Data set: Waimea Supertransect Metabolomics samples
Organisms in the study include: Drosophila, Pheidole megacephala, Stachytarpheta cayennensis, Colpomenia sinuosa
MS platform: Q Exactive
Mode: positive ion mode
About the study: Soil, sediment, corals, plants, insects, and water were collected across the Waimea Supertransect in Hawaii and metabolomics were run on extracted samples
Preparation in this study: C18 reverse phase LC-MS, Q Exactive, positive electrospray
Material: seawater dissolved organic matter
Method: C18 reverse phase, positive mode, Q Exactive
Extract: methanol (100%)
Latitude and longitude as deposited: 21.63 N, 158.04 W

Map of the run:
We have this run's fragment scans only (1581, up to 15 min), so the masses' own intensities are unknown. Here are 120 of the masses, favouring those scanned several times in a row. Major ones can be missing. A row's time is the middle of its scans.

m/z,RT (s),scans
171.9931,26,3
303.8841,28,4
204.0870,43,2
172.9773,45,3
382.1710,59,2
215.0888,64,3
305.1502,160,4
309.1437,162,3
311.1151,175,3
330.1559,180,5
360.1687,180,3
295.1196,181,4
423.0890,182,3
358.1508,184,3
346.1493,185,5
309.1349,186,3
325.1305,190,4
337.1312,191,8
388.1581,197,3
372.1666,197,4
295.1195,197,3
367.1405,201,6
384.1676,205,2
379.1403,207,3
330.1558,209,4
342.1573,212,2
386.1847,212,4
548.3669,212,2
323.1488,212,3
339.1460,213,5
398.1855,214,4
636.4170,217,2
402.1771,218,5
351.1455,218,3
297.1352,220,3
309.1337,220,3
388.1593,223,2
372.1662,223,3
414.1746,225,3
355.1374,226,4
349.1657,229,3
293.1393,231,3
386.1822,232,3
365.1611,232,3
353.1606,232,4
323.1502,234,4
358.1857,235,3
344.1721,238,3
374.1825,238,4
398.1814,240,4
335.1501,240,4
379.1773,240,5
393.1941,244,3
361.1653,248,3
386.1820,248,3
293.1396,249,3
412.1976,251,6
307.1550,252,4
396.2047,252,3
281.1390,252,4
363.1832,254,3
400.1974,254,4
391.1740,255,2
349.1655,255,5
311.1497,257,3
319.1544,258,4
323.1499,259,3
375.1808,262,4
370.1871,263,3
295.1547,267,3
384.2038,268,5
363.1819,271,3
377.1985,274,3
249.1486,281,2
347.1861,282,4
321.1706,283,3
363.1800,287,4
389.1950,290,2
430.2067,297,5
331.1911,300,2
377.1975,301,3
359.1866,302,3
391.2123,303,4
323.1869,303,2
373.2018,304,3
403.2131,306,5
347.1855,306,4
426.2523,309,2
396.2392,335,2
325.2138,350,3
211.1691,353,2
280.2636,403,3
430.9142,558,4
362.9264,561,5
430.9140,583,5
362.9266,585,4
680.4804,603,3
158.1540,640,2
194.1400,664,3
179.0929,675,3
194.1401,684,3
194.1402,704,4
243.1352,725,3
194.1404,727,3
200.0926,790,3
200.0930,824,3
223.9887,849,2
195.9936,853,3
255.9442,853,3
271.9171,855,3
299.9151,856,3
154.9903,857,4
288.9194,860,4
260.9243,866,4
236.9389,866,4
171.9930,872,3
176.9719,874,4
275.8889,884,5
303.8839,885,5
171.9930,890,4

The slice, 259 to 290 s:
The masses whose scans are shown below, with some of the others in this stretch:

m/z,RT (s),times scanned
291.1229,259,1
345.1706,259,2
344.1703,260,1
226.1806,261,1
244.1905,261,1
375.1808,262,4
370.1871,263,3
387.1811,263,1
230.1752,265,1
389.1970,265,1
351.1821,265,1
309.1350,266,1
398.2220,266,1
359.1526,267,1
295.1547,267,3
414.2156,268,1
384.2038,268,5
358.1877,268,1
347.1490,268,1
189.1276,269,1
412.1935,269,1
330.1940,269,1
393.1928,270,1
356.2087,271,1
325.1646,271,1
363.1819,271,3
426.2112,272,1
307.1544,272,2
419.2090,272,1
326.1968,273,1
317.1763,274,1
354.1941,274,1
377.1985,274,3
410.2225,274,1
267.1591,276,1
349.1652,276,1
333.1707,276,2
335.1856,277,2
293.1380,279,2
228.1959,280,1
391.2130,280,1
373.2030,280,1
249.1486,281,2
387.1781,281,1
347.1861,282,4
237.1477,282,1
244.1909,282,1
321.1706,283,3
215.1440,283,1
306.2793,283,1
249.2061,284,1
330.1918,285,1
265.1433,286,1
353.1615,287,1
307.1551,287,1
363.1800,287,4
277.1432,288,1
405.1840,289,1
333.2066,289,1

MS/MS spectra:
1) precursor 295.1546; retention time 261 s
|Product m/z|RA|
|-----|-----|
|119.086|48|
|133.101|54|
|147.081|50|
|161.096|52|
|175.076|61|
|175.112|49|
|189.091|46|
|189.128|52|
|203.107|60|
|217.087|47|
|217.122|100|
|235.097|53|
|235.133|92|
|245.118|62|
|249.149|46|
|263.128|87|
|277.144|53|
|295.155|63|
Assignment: Fragment formulas: 263.128 C15H19O4+, 245.118 C15H17O3+, 217.122 C14H17O2+, 203.107 C13H15O2+, 175.076 C11H11O2+, 133.101 C10H13+. C16H23O5+; most likely C16H22O5 as [M+H]+. No structure assigned.

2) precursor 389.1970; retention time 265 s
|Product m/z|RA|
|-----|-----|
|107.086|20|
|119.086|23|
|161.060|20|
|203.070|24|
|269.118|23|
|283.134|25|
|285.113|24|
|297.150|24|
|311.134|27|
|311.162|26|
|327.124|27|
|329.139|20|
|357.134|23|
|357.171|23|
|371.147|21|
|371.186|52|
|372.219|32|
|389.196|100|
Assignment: Fragments: 371.186 C22H27O5+, 327.124 C19H19O5+, 285.113 C17H17O4+, 283.134 C18H19O3+. Best ion formula, uncertain: C22H29O6+.

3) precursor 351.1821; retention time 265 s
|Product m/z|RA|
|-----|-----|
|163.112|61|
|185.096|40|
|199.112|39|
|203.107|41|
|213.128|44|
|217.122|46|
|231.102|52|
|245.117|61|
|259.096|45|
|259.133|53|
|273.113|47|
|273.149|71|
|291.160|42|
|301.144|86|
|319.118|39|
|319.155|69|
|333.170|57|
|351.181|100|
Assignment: Assigned product ions: 301.144 C18H21O4+, 273.149 C17H21O3+. C19H27O6+; most likely C19H26O6 as [M+H]+. No structure assigned.

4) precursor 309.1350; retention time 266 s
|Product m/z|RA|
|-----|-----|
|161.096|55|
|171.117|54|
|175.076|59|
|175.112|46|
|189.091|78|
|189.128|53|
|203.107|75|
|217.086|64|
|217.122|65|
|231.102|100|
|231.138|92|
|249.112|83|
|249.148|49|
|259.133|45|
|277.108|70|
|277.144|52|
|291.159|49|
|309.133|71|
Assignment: Assigned ions: 231.102 C14H15O3+, 189.091 C12H13O2+. C16H21O6+; most likely C16H20O6 as [M+H]+. No structure assigned.

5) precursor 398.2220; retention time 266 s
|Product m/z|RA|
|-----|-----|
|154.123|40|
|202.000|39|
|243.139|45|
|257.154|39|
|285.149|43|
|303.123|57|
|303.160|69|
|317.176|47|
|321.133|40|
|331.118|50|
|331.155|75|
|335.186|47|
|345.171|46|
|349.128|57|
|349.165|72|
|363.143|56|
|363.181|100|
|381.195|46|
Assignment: Likely calcium adduct ion: CaC16H39N2O4Cl+.

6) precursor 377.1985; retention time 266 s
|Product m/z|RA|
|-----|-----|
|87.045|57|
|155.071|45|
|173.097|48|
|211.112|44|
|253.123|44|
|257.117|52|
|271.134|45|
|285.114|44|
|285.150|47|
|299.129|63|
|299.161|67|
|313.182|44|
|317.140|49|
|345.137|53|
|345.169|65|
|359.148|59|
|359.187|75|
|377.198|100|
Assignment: Fragments: 359.187 C21H27O5+, 317.140 C18H21O5+, 299.129 C18H19O4+, 257.117 C16H17O3+, 173.097 C12H13O+, 87.045 C4H7O2+. Composition C21H29O6+; not identified further. Class: Prenol lipids.

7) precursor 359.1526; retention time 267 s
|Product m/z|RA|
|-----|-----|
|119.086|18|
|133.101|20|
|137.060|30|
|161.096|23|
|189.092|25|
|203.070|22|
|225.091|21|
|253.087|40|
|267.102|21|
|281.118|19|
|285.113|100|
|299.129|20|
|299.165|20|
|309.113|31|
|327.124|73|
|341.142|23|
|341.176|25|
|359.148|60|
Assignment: Likely metal adduct ion.

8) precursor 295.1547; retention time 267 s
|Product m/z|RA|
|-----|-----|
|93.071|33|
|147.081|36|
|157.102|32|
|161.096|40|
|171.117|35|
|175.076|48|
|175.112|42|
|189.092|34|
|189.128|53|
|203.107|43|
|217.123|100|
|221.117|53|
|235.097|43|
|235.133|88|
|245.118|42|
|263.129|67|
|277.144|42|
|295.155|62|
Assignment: Fragments: 263.129 C15H19O4+, 235.133 C14H19O3+, 221.117 C13H17O3+, 217.123 C14H17O2+, 189.128 C13H17O+, 175.076 C11H11O2+. Composition C16H23O5+; not identified further.

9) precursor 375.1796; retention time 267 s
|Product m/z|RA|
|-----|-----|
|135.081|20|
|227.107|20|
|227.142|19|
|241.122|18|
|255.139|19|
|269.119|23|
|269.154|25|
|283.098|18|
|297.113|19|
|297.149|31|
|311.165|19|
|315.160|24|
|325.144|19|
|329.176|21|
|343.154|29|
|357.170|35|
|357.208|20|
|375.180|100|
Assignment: Peaks explained: 357.170 C21H25O5+, 343.154 C20H23O5+, 297.149 C19H21O3+, 269.154 C18H21O2+. Composition C21H27O6+; not identified further.

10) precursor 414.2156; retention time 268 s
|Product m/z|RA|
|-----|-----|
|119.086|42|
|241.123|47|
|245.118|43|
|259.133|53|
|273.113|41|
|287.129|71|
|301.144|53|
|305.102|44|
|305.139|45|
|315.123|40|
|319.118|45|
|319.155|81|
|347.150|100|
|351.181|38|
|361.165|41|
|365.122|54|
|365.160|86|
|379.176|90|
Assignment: Likely calcium adduct ion: CaC16H39N2O5Cl+.

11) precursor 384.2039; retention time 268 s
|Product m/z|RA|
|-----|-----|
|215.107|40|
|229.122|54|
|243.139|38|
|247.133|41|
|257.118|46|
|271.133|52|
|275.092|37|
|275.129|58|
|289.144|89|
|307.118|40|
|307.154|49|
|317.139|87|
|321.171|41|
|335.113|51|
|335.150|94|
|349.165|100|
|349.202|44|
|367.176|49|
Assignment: Likely metal adduct ion.

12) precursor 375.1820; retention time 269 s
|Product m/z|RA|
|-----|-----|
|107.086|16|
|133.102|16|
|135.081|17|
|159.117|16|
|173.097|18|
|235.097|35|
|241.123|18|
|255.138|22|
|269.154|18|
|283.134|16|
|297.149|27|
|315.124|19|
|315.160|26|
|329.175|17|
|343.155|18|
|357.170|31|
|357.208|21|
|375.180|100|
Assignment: Assigned ions: 357.170 C21H25O5+, 297.149 C19H21O3+, 235.097 C13H15O4+. C21H27O6+; most likely C21H26O6 as [M+H]+. No structure assigned.
Candidates for C21H26O6 [M+H]+, with the chance of each:
- 10% COC1=C(C)C2=CC(=O)OC3CC4C(C)CC(O)C(=O)C4(C)C(C1=O)C23C
- 90% other

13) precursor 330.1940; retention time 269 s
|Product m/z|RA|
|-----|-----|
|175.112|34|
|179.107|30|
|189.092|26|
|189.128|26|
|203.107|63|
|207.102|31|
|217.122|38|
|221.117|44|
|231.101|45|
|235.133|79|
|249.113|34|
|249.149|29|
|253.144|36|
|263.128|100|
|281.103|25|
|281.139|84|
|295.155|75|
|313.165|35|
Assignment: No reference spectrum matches. No formula scored well.

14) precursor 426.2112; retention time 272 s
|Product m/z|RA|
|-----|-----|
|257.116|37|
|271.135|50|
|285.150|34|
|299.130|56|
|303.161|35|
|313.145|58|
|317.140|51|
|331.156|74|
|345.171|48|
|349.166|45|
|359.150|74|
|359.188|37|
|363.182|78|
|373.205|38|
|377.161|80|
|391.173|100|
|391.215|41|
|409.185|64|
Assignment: Fragment formulas: 377.161 C20H25O7+, 363.182 C20H27O6+, 359.150 C20H23O6+. C21H32NO8+; most likely C21H28O8 as [M+NH4]+. No structure assigned.

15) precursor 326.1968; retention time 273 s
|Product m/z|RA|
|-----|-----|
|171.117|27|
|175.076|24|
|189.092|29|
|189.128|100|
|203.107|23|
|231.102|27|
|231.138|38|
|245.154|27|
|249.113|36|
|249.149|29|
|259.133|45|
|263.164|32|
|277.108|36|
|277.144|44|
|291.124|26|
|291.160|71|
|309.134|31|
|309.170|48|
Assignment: Peaks explained: 309.170 C17H25O5+, 291.160 C17H23O4+, 259.133 C16H19O3+, 189.128 C13H17O+. Best ion formula, uncertain: C17H28NO5+.

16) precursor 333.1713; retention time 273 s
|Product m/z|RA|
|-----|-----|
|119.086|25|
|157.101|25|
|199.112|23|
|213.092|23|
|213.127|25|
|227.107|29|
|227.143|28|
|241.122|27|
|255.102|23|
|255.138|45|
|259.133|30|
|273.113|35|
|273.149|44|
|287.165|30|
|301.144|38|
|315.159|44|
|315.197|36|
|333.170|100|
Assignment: Peaks explained: 315.159 C19H23O4+, 301.144 C18H21O4+, 287.165 C18H23O3+, 273.149 C17H21O3+, 273.113 C16H17O4+, 259.133 C16H19O3+. Composition C19H25O5+; not identified further.

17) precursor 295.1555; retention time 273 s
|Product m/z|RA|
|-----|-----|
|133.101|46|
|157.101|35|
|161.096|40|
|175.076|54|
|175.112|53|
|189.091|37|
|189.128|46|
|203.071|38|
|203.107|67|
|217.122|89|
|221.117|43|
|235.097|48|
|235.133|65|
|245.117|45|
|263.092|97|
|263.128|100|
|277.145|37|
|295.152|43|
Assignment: Fragments: 263.128 C15H19O4+, 217.122 C14H17O2+. C16H23O5+; most likely C16H22O5 as [M+H]+. No structure assigned.

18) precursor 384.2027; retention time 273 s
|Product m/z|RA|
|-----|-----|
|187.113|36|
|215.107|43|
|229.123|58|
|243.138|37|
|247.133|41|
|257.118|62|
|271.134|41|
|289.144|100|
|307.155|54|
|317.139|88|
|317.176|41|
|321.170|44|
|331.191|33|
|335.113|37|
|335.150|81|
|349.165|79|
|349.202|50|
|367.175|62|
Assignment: Likely metal adduct ion.

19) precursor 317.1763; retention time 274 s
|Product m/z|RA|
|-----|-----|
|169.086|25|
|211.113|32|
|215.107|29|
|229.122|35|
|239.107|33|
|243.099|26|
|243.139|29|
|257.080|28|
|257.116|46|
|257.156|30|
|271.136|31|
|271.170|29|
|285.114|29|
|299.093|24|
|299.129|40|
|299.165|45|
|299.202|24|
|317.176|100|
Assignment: Best ion formula, uncertain: C19H25O4+. A better scan would help confirm this.

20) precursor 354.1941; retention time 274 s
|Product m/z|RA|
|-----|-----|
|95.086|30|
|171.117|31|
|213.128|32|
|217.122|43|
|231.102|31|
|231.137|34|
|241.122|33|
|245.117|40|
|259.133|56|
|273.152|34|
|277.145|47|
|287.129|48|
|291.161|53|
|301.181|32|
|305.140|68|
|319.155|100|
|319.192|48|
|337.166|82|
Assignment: Likely calcium adduct ion: CaC14H34O7+.

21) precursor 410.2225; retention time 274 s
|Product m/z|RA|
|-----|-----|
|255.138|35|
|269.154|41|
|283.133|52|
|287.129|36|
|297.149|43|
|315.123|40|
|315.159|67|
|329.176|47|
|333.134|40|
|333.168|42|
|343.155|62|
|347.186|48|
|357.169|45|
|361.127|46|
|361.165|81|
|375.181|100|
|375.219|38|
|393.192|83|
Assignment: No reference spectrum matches. No formula scored well.

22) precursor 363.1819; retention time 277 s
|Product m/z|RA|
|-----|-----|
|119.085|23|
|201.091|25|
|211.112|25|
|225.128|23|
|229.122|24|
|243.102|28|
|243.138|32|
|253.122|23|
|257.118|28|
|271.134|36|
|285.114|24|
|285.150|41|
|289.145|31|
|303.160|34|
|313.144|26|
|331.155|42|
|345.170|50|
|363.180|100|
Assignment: Assigned product ions: 345.170 C20H25O5+, 331.155 C19H23O5+, 303.160 C18H23O4+, 285.150 C18H21O3+, 271.134 C17H19O3+, 243.138 C16H19O2+. C20H27O6+; most likely C20H26O6 as [M+H]+. No structure assigned.

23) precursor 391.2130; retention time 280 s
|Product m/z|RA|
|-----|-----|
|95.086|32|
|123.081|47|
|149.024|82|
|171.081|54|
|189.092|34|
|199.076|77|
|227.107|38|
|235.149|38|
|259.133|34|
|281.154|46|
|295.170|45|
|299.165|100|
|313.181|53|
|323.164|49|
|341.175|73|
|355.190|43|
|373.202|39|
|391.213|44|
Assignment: Likely calcium adduct ion: CaC16H36N4O2Cl+.

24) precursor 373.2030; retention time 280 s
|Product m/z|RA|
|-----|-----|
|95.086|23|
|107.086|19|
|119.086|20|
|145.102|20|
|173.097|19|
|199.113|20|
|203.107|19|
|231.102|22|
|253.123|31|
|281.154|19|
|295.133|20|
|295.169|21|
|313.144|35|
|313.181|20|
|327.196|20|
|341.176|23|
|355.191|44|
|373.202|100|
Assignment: Best ion formula, uncertain: C22H29O5+. A better scan would help confirm this.
Candidates, with the chance of each:
- 7% Neoquassin, COC1=CC(C)C2CC3OC(O)CC4C(C)=C(OC)C(=O)C(C2(C)C1=O)C34C as [M+H-H2O]+
- 7% COC1=CC(C)C2CC3OC=CC4=C(C)C(OC)C(=O)C(C43C)C2(C)C1=O as [M+H]+
- 4% meprednisone, CC1CC2C3CCC4=CC(=O)C=CC4(C)C3C(=O)CC2(C)C1(O)C(=O)CO as [M+H]+
- 82% other

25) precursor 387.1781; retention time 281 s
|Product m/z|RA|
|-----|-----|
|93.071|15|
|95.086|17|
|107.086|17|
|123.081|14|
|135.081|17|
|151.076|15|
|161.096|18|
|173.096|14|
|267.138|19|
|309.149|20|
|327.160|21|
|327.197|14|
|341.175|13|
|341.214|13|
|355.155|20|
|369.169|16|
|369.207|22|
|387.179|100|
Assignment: Fragment formulas: 327.160 C20H23O4+, 309.149 C20H21O3+. Best ion formula, uncertain: C20H28NaO6+.

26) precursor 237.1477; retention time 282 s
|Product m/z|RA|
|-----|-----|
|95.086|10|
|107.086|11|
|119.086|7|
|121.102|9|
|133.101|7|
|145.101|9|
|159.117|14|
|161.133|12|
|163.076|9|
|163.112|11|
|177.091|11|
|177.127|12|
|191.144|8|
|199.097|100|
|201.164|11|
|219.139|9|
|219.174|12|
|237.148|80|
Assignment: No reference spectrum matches. No formula scored well. Losses from the precursor: C2H4O2 to 177.127. Fragments with one fitting formula: 161.133 C12H17+, 159.117 C12H15+, 121.102 C9H13+, 107.086 C8H11+, 95.086 C7H11+.

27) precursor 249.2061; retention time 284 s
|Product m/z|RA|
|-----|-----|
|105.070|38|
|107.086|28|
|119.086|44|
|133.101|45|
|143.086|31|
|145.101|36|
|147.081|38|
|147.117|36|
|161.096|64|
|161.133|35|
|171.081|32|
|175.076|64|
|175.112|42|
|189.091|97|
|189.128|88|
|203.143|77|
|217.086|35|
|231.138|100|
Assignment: Best ion formula, uncertain: C13H29O4+. A better scan would help confirm this. Much of the strong signal is not assigned to this ion.

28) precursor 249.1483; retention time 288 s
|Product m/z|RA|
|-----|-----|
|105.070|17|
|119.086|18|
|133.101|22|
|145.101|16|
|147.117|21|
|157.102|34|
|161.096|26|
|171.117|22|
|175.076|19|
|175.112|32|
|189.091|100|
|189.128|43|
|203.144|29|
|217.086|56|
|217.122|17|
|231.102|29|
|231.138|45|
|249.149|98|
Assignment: Assigned ions: 231.138 C15H19O2+, 189.091 C12H13O2+. C15H21O3+; most likely C15H20O3 as [M+H]+. No structure assigned.

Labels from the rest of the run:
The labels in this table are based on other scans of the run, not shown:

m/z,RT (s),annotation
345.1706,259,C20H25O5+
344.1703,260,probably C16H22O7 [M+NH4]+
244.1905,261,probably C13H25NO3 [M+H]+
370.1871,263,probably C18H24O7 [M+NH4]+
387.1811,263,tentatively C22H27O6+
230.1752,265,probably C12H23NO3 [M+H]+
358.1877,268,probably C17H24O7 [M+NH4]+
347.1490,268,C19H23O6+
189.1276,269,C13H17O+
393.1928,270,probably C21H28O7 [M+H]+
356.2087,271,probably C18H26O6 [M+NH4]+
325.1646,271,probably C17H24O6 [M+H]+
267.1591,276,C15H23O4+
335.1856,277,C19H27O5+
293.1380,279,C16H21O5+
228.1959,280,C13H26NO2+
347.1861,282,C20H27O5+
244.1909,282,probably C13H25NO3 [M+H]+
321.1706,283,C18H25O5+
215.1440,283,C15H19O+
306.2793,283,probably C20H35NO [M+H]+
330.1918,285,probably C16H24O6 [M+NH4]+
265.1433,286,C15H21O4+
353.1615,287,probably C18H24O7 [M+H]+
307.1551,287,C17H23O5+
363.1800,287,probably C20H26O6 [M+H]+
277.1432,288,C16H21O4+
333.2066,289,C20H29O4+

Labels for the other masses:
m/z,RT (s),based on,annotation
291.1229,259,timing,probably [M+H-2H2O]+ of the molecule that gives 344.1703 (C16H22O7)
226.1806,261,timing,probably [M+H-H2O]+ of the molecule that gives 244.1905 (C13H25NO3)
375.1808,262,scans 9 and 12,probably C21H26O6 [M+H]+
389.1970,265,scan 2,tentatively C22H29O6+
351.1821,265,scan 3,probably C19H26O6 [M+H]+
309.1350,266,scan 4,probably C16H20O6 [M+H]+
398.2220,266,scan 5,probably a calcium adduct ion
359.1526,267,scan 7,probably a metal adduct ion
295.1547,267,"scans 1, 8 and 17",probably C16H22O5 [M+H]+
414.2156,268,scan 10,probably a calcium adduct ion
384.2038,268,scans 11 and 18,probably a metal adduct ion
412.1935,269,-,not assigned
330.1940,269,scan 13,not assigned
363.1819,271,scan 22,probably C20H26O6 [M+H]+
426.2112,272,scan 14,probably C21H28O8 [M+NH4]+
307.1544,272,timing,probably [M+H-H2O]+ of the molecule that gives 325.1646 (C17H24O6)
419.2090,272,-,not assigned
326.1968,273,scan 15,tentatively C17H28NO5+
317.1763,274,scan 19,tentatively C19H25O4+
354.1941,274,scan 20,probably a calcium adduct ion
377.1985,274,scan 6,C21H29O6+
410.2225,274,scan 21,not assigned
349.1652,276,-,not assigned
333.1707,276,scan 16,C19H25O5+
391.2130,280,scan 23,probably a calcium adduct ion
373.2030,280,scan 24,tentatively C22H29O5+
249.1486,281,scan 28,probably C15H20O3 [M+H]+
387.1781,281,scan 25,tentatively C20H28NaO6+
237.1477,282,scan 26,not assigned
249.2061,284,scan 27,tentatively C13H29O4+ (the spectrum may be mixed)
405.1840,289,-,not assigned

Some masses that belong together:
- At 260 s, 2 masses probably come from one molecule, C16H22O7: 344.1703 [M+NH4]+ and 291.1229 [M+H-2H2O]+.
- At 261 s, 2 masses probably come from one molecule, C13H25NO3: 244.1905 [M+H]+ and 226.1806 [M+H-H2O]+.
- At 271 s, 2 masses probably come from one molecule, C17H24O6: 325.1646 [M+H]+ and 307.1544 [M+H-H2O]+.